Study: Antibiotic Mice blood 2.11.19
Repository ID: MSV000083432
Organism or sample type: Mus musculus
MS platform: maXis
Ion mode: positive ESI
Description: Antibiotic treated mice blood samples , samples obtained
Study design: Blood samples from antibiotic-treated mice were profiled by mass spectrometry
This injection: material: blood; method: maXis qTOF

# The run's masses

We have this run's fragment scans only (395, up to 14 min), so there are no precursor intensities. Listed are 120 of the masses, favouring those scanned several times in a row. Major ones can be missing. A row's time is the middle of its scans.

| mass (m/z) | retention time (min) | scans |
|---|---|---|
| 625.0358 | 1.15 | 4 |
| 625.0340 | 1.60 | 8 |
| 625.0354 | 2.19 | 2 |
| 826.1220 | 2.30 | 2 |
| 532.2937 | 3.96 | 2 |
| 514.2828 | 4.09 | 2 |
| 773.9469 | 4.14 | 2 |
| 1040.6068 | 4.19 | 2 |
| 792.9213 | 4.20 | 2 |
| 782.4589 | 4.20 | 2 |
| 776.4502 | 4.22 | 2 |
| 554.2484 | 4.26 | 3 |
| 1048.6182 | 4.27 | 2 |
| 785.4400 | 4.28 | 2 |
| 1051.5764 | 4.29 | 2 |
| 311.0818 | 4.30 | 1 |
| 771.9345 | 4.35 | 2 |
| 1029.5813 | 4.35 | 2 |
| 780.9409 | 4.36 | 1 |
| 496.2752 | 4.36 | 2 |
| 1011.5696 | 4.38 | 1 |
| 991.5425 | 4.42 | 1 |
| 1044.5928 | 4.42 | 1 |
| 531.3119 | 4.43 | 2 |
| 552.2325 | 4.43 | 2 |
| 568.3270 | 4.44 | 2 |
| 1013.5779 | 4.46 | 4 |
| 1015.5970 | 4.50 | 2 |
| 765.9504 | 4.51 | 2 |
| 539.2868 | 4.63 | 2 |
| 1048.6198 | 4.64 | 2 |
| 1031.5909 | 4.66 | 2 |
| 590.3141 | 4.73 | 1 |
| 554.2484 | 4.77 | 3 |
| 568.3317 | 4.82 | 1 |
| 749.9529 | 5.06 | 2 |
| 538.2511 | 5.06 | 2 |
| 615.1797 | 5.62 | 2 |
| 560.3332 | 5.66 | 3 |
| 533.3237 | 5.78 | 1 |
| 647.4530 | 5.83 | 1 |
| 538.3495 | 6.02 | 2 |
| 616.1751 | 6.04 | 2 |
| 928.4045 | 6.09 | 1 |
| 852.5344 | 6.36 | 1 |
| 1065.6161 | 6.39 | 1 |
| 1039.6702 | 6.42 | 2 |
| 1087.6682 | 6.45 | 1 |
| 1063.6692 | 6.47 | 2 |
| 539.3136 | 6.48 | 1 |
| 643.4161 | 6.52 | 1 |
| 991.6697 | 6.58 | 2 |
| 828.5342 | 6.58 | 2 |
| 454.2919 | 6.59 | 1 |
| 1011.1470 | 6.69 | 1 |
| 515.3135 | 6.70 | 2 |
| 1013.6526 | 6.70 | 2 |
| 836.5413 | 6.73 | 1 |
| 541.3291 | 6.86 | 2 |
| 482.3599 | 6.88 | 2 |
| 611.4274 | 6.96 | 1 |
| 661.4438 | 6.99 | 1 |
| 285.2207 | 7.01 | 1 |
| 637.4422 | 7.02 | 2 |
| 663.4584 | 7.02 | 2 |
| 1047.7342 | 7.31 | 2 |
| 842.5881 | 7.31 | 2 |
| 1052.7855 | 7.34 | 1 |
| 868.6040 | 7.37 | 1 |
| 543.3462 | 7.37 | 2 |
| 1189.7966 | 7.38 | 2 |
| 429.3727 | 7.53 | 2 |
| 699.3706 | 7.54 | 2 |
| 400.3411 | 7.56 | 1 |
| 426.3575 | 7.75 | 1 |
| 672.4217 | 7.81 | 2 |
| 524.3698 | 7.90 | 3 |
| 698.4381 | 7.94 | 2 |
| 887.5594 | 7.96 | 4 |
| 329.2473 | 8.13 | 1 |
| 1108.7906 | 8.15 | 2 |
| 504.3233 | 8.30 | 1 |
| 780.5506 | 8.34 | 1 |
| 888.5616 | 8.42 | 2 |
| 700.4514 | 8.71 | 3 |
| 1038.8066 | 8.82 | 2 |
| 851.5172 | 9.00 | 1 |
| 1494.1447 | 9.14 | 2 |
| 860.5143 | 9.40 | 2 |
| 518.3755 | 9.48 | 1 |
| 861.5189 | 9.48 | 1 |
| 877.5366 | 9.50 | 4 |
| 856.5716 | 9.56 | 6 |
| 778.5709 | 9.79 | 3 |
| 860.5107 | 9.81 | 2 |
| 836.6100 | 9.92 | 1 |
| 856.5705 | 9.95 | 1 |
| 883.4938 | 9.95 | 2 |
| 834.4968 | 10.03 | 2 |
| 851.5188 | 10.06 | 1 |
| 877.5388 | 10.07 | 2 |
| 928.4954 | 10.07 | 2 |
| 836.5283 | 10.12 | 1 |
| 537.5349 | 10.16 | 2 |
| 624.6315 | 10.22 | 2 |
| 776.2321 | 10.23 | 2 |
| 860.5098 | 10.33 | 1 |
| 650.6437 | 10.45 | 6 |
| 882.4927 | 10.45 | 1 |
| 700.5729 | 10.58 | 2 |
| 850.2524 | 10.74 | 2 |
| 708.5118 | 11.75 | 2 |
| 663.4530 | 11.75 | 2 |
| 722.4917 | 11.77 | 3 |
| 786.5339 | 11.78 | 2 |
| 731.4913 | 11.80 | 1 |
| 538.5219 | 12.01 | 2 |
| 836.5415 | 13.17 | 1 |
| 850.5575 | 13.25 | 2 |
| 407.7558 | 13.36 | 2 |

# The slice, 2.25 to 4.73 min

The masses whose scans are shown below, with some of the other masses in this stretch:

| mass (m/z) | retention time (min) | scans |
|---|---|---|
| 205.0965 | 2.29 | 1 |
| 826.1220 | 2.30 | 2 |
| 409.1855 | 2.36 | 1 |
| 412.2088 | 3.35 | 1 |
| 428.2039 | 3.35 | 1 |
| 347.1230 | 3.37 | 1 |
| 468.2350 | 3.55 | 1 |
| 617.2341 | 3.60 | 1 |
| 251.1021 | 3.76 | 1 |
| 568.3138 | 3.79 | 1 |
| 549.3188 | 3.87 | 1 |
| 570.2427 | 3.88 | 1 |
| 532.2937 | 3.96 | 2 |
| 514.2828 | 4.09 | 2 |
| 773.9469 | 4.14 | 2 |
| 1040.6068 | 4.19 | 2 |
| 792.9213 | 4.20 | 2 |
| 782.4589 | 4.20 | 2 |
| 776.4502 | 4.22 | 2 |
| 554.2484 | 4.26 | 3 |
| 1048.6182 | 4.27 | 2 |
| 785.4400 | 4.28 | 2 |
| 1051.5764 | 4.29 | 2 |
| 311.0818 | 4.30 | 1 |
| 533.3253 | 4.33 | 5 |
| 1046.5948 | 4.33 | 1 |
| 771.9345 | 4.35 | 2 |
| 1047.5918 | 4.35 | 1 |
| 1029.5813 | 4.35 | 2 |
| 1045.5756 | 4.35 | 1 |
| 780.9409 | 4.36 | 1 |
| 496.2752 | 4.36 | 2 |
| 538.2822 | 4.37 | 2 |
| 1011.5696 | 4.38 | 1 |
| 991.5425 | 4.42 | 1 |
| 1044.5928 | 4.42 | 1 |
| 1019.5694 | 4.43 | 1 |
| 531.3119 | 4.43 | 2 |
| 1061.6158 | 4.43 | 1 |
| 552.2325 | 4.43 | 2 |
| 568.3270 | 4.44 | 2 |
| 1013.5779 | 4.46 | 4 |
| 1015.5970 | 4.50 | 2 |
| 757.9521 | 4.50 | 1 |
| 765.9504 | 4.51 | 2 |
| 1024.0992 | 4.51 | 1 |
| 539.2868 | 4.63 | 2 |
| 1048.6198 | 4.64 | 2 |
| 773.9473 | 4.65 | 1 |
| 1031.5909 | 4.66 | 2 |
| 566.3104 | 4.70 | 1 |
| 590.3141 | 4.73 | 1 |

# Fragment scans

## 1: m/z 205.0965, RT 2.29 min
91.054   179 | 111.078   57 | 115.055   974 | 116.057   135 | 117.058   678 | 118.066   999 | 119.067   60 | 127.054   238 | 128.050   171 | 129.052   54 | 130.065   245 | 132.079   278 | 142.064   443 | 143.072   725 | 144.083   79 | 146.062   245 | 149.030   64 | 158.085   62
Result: The ion is C11H13N2O2+.
Fragment ions:
  143.072 C10H9N+•
  142.064 C10H8N+ (loss of CH5NO2)
  130.065 C9H8N+ (loss of C2H5NO2)
  128.050 C9H6N+ (loss of C2H7NO2)
  127.054 C10H7+ (loss of CH6N2O2)
  117.058 C8H7N+•
  91.054 C7H7+

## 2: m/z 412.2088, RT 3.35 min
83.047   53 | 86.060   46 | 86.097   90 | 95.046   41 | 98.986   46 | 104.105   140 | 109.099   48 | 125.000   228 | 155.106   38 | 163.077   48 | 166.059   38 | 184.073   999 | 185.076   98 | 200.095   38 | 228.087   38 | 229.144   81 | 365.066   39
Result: A weak lead: LPC 9:1;O, C17H34NO8P, [M+H]+.
Fragment ions:
  229.144 C12H21O4+
  125.000 C2H6O4P+
  86.060 C4H8NO+

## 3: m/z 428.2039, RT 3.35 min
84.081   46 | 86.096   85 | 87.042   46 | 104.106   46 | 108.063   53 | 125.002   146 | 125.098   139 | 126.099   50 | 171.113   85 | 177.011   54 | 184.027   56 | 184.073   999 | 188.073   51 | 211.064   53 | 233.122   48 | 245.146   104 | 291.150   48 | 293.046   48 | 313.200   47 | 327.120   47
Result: Likely the lipid LPC 9:1;O2 (C17H34NO9P, [M+H]+).
Fragment ions:
  327.120 C12H24O8P+
  104.106 C5H14NO+
  86.096 C5H12N+
  84.081 C5H10N+

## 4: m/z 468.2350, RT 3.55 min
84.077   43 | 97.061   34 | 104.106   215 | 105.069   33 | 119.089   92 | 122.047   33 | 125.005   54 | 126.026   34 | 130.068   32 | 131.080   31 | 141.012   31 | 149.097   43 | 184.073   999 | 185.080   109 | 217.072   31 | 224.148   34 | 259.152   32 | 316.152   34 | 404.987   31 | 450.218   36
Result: A weak lead: LPC 12:2;O2, C20H38NO9P, [M+H]+.
Fragment ions:
  185.080 C9H13O4+
  104.106 C5H14NO+

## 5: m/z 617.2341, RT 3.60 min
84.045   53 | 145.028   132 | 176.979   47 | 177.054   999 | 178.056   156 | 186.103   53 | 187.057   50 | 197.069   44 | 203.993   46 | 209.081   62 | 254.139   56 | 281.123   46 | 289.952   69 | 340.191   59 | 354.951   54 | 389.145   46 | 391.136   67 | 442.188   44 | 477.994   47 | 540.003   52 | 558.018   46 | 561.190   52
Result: Ion C30H37N2O12+, likely [M+H]+ of C30H36N2O12; structure open. This scan alone may not settle the call.
Structure candidates for C30H36N2O12 [M+H]+, most likely first:
  COc1cc(C=CC(=O)NCCCCNC(=O)C=Cc2ccc(OC3OC(C(=O)O)C(O)C(O)C3O)c(OC)c2)ccc1O (in silico): 0.16
  none of these: 0.84
Fragment ions:
  389.145 C17H25O10+
  340.191 C21H26NO3+
  281.123 C11H21O8+
  254.139 C13H20NO4+
  209.081 C11H13O4+
  197.069 C12H9N2O+
  177.054 C10H9O3+
  145.028 C9H5O2+
  84.045 C4H6NO+

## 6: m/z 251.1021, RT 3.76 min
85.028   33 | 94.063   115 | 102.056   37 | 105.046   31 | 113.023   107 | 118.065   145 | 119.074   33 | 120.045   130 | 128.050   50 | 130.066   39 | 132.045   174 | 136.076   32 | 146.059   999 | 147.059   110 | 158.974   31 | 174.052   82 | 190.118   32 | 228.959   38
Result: [M+H]+ of C12H14N2O4, probably 2-acetamido-4-(2-aminophenyl)-4-oxobutanoic acid, CC(=O)NC(CC(=O)c1ccccc1N)C(=O)O.
Structure candidates for C12H14N2O4 [M+H]+, most likely first:
  2-acetamido-4-(2-aminophenyl)-4-oxobutanoic acid, CC(=O)NC(CC(=O)c1ccccc1N)C(=O)O: 0.82
  none of these: 0.18
Fragment ions:
  146.059 C9H8NO+
  132.045 C8H6NO+
  128.050 C9H6N+
  120.045 C7H6NO+
  118.065 C8H8N+
  113.023 C5H5O3+

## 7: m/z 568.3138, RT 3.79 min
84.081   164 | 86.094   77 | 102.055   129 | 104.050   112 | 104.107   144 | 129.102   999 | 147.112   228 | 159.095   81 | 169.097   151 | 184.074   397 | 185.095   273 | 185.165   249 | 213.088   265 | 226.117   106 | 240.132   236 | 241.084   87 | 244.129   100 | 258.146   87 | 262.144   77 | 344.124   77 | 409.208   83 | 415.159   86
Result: By mass alone: 147.112 C6H15N2O2+, 104.107 C5H14NO+, 104.050 C7H6N+, 102.055 C4H8NO2+, 84.081 C5H10N+.

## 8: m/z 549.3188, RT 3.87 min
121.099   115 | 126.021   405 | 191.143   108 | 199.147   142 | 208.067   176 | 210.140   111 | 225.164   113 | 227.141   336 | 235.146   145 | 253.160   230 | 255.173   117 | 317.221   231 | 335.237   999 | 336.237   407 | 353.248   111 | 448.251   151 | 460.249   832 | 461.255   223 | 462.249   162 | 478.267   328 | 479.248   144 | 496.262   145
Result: Tentative composition C26H49N2O8S+. Another ion of the same compound would help confirm this.
Fragment ions:
  462.249 C22H40NO7S+ (loss of C4H9NO)
  461.255 C23H41O7S+ (loss of C3H8N2O)
  460.249 C26H38NO4S+
  448.251 C25H38NO4S+
  336.237 C16H34NO6+
  255.173 C18H23O+
  253.160 C15H25OS+
  227.141 C16H19O+
  225.164 C17H21+
  210.140 C16H18+•
  199.147 C15H19+
  191.143 C13H19O+

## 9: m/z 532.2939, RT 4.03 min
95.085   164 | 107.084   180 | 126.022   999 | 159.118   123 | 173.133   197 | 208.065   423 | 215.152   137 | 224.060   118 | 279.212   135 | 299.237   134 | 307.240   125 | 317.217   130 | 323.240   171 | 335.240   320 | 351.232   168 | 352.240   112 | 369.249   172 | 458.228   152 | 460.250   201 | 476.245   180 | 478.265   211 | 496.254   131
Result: Tentative composition C26H46NO8S+.
Structure candidates for C26H45NO8S [M+H]+, most likely first:
  CCC12CCC(O)CC1C(O)C(O)C1C3CCC(C(C)CCC(=O)NCCS(=O)(=O)O)C3C(O)CC12: 0.17
  CC(CCC(=O)NCCS(=O)(=O)O)C1CCC2C3C(O)CC4C(O)C(O)CCC4(C)C3CC(O)C12C: 0.10
  CC(CCC(=O)NCCS(=O)(=O)O)C1CCC2C3C(O)C(O)C4CC(O)CCC4(C)C3CC(O)C12C (in silico): 0.06
  CC(CC(O)C(=O)NCCS(=O)(=O)O)C1CC(O)C2C3C(O)CC4CC(O)CCC4(C)C3CCC12C: 0.04
  none of these: 0.63
Fragment ions:
  460.250 C26H38NO4S+
  307.240 C23H31+
  299.237 C21H31O+
  279.212 C18H31S+
  126.022 C2H8NO3S+
  107.084 C8H11+
  95.085 C7H11+

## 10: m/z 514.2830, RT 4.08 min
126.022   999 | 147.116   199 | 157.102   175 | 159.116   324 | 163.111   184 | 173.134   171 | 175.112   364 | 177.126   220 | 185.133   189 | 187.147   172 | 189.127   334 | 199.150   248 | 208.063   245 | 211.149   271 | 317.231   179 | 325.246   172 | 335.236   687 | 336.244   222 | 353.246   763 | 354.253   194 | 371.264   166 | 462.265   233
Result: Ion C26H44NO7S+, likely [M+H]+ of C26H43NO7S; structure open. Likely class: Steroids and steroid derivatives.
Structure candidates for C26H43NO7S [M+H]+, most likely first:
  CC(CCC(=O)NCCS(=O)(=O)O)C1CCC2C3C(=O)C(O)C4CC(O)CCC4(C)C3CCC12C (in silico): 0.12
  7-oxo-taurodeoxycholate, CC(CCC(=O)NCCS(=O)(=O)O)C1CCC2C3C(=O)CC4CC(O)CCC4(C)C3CC(O)C12C: 0.05
  none of these: 0.83
Fragment ions:
  354.253 C24H34O2+•
  353.246 C24H33O2+
  336.244 C24H32O+•
  335.236 C24H31O+
  317.231 C17H33O5+
  211.149 C16H19+
  208.063 C7H14NO4S+
  199.150 C12H23S+
  189.127 C13H17O+
  187.147 C14H19+
  185.133 C14H17+
  177.126 C12H17O+
  175.112 C12H15O+
  173.134 C10H21S+
  163.111 C11H15O+
  159.116 C12H15+
  157.102 C12H13+
  147.116 C11H15+
  126.022 C2H8NO3S+

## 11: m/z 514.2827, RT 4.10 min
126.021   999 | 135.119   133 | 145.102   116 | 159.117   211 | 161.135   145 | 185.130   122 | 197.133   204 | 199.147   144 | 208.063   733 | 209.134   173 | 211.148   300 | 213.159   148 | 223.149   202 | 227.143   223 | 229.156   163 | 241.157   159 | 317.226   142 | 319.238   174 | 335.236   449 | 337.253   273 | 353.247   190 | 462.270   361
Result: By mass alone: 159.117 C12H15+.

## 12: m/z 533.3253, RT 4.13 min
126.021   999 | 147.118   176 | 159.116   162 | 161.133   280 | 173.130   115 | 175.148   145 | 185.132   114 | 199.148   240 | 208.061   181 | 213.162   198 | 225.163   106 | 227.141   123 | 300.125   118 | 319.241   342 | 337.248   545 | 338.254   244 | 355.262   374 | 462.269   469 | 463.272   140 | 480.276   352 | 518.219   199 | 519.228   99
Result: Ion C26H49N2O7S+, likely [M+NH4]+ of C26H45NO7S; structure open.
Structure candidates for C26H45NO7S [M+NH4]+, most likely first:
  taurohyocholic acid, CC(CCC(=O)NCCS(=O)(=O)O)C1CCC2C3C(O)C(O)C4CC(O)CCC4(C)C3CCC12C: 0.27
  CC(CCC(=O)NCCS(=O)(=O)O)C1CCC2C3(O)CCC4CC(O)CCC4(C)C3CC(O)C12C: 0.05
  CC(CCC(=O)NCCS(=O)(=O)O)C1CCC2(O)C3C(O)CC4CC(O)CCC4(C)C3CCC12C: 0.04
  none of these: 0.64
Fragment ions:
  480.276 C26H42NO5S+ (loss of 2 H2O + NH3)
  462.269 C26H40NO4S+
  355.262 C24H35O2+
  337.248 C19H33N2O3+
  300.125 C14H22NO4S+
  225.163 C17H21+
  213.162 C16H21+
  208.061 C10H10NO4+
  199.148 C15H19+
  185.132 C14H17+
  175.148 C13H19+
  161.133 C12H17+
  159.116 C12H15+
  126.021 C2H8NO3S+

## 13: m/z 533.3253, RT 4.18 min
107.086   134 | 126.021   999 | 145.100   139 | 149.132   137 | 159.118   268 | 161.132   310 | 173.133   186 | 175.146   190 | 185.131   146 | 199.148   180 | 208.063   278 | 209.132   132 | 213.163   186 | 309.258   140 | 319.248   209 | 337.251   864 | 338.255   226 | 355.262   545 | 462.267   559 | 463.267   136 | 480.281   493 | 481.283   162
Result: Ion C26H49N2O7S+, likely [M+NH4]+ of C26H45NO7S; structure open. Likely class: Steroids and steroid derivatives.
Structure candidates for C26H45NO7S [M+NH4]+, most likely first:
  taurohyocholic acid, CC(CCC(=O)NCCS(=O)(=O)O)C1CCC2C3C(O)C(O)C4CC(O)CCC4(C)C3CCC12C: 0.27
  CC(CCC(=O)NCCS(=O)(=O)O)C1CCC2C3(O)CCC4CC(O)CCC4(C)C3CC(O)C12C: 0.05
  CC(CCC(=O)NCCS(=O)(=O)O)C1CCC2(O)C3C(O)CC4CC(O)CCC4(C)C3CCC12C: 0.04
  none of these: 0.64
Fragment ions:
  462.267 C26H40NO4S+
  355.262 C24H35O2+
  319.248 C17H35O5+
  213.163 C16H21+
  208.063 C7H14NO4S+
  199.148 C15H19+
  185.131 C14H17+
  161.132 C12H17+
  149.132 C11H17+
  145.100 C11H13+
  126.021 C2H8NO3S+
  107.086 C8H11+

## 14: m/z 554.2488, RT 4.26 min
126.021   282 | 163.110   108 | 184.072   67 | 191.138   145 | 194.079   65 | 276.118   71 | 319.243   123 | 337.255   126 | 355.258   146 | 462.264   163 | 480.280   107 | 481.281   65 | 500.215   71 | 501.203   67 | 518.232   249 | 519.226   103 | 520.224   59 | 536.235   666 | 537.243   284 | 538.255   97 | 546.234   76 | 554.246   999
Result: Tentative composition C29H36N3O8+.
Fragment ions:
  554.246 C29H36N3O8+ precursor
  537.243 C29H35N3O7+•
  536.235 C29H34N3O7+ (loss of H2O)
  501.203 C29H29N2O6+ (loss of 2 H2O + NH3)
  500.215 C29H30N3O5+ (loss of 3 H2O)
  319.243 C24H31+
  276.118 C10H18N3O6+
  194.079 C10H12NO3+
  191.138 C8H19N2O3+
  163.110 C9H13N3+•

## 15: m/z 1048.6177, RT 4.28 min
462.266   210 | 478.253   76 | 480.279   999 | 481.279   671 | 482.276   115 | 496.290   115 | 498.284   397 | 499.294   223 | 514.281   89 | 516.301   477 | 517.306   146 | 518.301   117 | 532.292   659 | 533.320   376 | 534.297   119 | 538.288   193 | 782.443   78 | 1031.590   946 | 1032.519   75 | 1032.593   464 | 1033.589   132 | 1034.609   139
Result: Appears at about the same time as scan 12, and the two masses fit one molecule, C26H45NO7S, as [M+NH4]+ there and [2M+NH4]+ here. So this ion is probably C52H94N3O14S2+.
Fragment ions:
  1033.589 C51H91N3O14S2+•
  1031.590 C52H91N2O14S2+ (loss of NH3)

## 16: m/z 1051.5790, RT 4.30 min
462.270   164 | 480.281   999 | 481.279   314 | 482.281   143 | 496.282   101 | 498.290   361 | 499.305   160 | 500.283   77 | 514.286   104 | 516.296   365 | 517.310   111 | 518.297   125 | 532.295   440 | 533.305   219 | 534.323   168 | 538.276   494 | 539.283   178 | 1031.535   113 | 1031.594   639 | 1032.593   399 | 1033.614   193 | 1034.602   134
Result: Tentative composition C54H89N2O14P2+. The call may need more than this one scan. Much of the strong signal is not assigned to this ion.

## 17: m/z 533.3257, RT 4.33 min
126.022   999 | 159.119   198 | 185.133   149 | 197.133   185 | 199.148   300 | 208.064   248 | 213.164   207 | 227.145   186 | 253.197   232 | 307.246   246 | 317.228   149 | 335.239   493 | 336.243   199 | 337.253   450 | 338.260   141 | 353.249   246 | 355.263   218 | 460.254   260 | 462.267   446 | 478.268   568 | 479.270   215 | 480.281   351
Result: Tentative composition C26H49N2O7S+.
Structure candidates for C26H45NO7S [M+NH4]+, most likely first:
  taurohyocholic acid, CC(CCC(=O)NCCS(=O)(=O)O)C1CCC2C3C(O)C(O)C4CC(O)CCC4(C)C3CCC12C: 0.11
  CC(CCC(=O)NCCS(=O)(=O)O)C1CCC2C3(O)CCC4CC(O)CCC4(C)C3CC(O)C12C: 0.03
  none of these: 0.86
Fragment ions:
  462.267 C26H40NO4S+
  355.263 C24H35O2+
  353.249 C21H37O2S+
  338.260 C24H34O+•
  335.239 C21H35OS+
  253.197 C16H29S+
  227.145 C13H23OS+
  213.164 C16H21+
  208.064 C7H14NO4S+
  199.148 C15H19+
  159.119 C9H19S+
  126.022 C2H8NO3S+

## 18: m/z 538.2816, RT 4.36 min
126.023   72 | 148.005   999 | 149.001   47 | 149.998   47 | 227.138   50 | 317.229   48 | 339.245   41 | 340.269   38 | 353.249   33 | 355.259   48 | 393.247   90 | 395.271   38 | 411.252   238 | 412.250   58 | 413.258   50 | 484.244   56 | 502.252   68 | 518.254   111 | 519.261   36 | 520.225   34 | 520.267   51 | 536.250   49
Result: This mass peaks at the same time as that of scan 12, and together they fit one molecule, C26H45NO7S, as [M+NH4]+ there and [M+Na]+ here. So this ion is probably C26H45NNaO7S+.

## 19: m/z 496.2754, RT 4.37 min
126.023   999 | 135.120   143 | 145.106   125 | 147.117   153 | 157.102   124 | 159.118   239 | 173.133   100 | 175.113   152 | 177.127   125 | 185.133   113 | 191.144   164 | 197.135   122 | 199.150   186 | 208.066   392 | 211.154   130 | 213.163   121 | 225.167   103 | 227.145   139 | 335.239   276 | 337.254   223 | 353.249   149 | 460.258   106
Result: The ion is C26H42NO6S+.

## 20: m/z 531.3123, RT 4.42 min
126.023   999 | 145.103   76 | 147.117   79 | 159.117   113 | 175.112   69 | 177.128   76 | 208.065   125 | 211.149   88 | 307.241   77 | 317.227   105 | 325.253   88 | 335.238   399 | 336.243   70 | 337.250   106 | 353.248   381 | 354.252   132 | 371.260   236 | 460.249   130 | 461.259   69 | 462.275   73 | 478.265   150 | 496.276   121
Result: Tentative composition C26H47N2O7S+. Likely class: Steroids and steroid derivatives.
Structure candidates for C26H43NO7S [M+NH4]+, most likely first:
  CC(CCC(=O)NCCS(=O)(=O)O)C1CCC2C3C(=O)C(O)C4CC(O)CCC4(C)C3CCC12C (in silico): 0.14
  none of these: 0.86
Fragment ions:
  460.249 C26H38NO4S+
  371.260 C21H39O3S+
  325.253 C23H33O+
  211.149 C13H23S+
  208.065 C10H12N2OS+•
  175.112 C12H15O+
  147.117 C11H15+
  145.103 C8H17S+

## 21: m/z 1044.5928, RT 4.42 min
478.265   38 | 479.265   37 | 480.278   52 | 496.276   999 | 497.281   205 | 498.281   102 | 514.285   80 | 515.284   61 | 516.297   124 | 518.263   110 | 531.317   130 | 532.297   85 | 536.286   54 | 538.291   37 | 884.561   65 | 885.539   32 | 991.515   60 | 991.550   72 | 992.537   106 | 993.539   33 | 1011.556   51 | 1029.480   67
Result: Tentative composition C52H90N3O14S2+. Another ion of the same compound would help confirm this.
Fragment ions:
  992.537 C52H84N2O12S2+•
  991.550 C49H87N2O14S2+ (loss of C3H3N)

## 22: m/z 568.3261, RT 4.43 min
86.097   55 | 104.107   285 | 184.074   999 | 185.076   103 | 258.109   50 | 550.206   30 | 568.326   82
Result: A weak lead: PC 18:1;O2, C26H50NO10P, [M+H]+.
Fragment ions:
  568.326 C26H51NO10P+ precursor
  258.109 C8H21NO6P+
  104.107 C5H14NO+
  86.097 C5H12N+

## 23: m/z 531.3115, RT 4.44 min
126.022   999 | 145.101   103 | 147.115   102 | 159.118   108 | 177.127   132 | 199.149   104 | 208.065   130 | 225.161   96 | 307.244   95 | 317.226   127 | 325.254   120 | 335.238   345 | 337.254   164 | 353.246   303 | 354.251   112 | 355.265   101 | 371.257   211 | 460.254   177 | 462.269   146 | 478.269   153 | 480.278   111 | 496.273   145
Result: Tentative composition C26H47N2O7S+.
Structure candidates for C26H43NO7S [M+NH4]+, most likely first:
  CC(CCC(=O)NCCS(=O)(=O)O)C1CCC2C3C(=O)C(O)C4CC(O)CCC4(C)C3CCC12C (in silico): 0.14
  none of these: 0.86
Fragment ions:
  496.273 C26H42NO6S+ (loss of H2O + NH3)
  371.257 C24H35O3+
  355.265 C21H39O2S+
  337.254 C21H37OS+
  335.238 C21H35OS+
  325.254 C20H37OS+
  307.244 C20H35S+
  208.065 C10H12N2OS+•
  177.127 C12H17O+
  145.101 C11H13+
  126.022 C2H8NO3S+

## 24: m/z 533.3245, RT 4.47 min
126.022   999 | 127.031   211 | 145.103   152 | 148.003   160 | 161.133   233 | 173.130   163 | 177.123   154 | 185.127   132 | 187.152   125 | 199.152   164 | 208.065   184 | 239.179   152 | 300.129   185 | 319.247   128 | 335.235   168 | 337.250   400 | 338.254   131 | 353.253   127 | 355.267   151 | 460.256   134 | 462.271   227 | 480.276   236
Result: Tentatively taurohyocholic acid, CC(CCC(=O)NCCS(=O)(=O)O)C1CCC2C3C(O)C(O)C4CC(O)CCC4(C)C3CCC12C or a related isomer (C26H45NO7S, [M+NH4]+).
Structure candidates for C26H45NO7S [M+NH4]+, most likely first:
  taurohyocholic acid, CC(CCC(=O)NCCS(=O)(=O)O)C1CCC2C3C(O)C(O)C4CC(O)CCC4(C)C3CCC12C: 0.30
  CC(CCC(=O)NCCS(=O)(=O)O)C1CCC2C3(O)CCC4CC(O)CCC4(C)C3CC(O)C12C: 0.15
  CC(CCC(=O)NCCS(=O)(=O)O)C1CCC2(O)C3C(O)CC4CC(O)CCC4(C)C3CCC12C: 0.05
  CC(CCC(=O)NCCS(=O)(=O)O)C1CCC2C3C(O)CC4CC(O)CCC4(C)C3(O)CCC12C: 0.04
  none of these: 0.46
Fragment ions:
  480.276 C26H42NO5S+ (loss of 2 H2O + NH3)
  460.256 C22H40N2O6S+•
  355.267 C21H39O2S+
  353.253 C17H37O7+
  319.247 C17H35O5+
  300.129 C13H20N2O6+•
  239.179 C18H23+
  208.065 C10H12N2OS+•
  187.152 C11H23S+
  185.127 C9H17N2O2+
  177.123 C7H17N2O3+
  161.133 C12H17+
  145.103 C8H17S+
  126.022 C2H8NO3S+

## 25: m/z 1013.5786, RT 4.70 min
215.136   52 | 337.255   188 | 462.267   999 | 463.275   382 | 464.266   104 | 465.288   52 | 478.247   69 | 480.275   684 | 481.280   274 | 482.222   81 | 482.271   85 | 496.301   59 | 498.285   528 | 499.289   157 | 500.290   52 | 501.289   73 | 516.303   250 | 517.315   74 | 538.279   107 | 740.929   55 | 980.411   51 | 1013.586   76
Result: Tentative composition C52H89N2O13S2+. Another ion of the same compound would help confirm this.

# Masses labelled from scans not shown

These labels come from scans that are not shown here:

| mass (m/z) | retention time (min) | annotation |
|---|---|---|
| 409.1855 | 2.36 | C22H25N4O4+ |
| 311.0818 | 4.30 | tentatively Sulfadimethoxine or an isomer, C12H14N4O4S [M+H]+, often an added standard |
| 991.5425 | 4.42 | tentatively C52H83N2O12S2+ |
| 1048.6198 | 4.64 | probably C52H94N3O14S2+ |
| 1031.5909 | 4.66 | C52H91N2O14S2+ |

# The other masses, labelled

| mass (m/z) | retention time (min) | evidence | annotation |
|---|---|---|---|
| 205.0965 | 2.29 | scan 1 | C11H13N2O2+ |
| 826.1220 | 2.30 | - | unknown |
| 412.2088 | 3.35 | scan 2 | tentatively LPC 9:1;O, C17H34NO8P [M+H]+ |
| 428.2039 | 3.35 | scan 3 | likely LPC 9:1;O2, C17H34NO9P [M+H]+ |
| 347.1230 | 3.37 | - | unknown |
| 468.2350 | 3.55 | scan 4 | tentatively LPC 12:2;O2, C20H38NO9P [M+H]+ |
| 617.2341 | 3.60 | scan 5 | probably C30H36N2O12 [M+H]+ |
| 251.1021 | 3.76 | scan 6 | likely 2-acetamido-4-(2-aminophenyl)-4-oxobutanoic acid, C12H14N2O4 [M+H]+ |
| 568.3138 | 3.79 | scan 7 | unknown |
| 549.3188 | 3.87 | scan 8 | tentatively C26H49N2O8S+ |
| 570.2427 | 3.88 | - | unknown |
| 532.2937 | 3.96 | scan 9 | tentatively C26H46NO8S+ |
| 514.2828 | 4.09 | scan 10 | probably C26H43NO7S [M+H]+ |
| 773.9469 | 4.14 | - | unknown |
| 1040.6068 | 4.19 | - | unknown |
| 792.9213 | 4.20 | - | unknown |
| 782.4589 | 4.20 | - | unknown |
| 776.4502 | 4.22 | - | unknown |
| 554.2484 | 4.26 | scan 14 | tentatively C29H36N3O8+ |
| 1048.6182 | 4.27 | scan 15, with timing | probably [2M+NH4]+ of the molecule that gives 533.3253 (tentatively taurohyocholic acid or an isomer) |
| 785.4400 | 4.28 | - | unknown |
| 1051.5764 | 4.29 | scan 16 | tentatively C54H89N2O14P2+ (the spectrum may be mixed) |
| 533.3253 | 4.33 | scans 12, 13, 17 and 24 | tentatively taurohyocholic acid or an isomer, C26H45NO7S [M+NH4]+ |
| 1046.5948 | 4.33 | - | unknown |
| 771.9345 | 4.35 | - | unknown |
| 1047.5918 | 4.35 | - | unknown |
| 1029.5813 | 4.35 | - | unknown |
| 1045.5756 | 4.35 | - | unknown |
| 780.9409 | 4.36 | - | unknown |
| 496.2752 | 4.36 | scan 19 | probably C26H42NO6S+ |
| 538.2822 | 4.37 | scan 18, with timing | probably [M+Na]+ of the molecule that gives 533.3253 (tentatively taurohyocholic acid or an isomer) |
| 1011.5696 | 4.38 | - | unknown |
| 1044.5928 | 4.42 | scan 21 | tentatively C52H90N3O14S2+ |
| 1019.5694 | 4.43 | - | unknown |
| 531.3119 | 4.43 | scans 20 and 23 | tentatively C26H47N2O7S+ |
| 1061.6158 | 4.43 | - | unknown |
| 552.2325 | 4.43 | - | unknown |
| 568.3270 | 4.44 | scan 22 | tentatively PC 18:1;O2, C26H50NO10P [M+H]+ |
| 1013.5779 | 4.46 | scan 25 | tentatively C52H89N2O13S2+ |
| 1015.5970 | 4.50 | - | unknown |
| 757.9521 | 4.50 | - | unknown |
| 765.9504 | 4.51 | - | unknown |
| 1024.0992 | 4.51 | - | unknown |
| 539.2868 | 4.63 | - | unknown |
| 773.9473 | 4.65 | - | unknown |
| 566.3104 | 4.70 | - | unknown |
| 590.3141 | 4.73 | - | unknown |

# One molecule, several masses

- At 4.33 min, 3 masses probably come from one molecule, tentatively taurohyocholic acid or an isomer (C26H45NO7S): 533.3253 [M+NH4]+, 538.2822 [M+Na]+ and 1048.6182 [2M+NH4]+.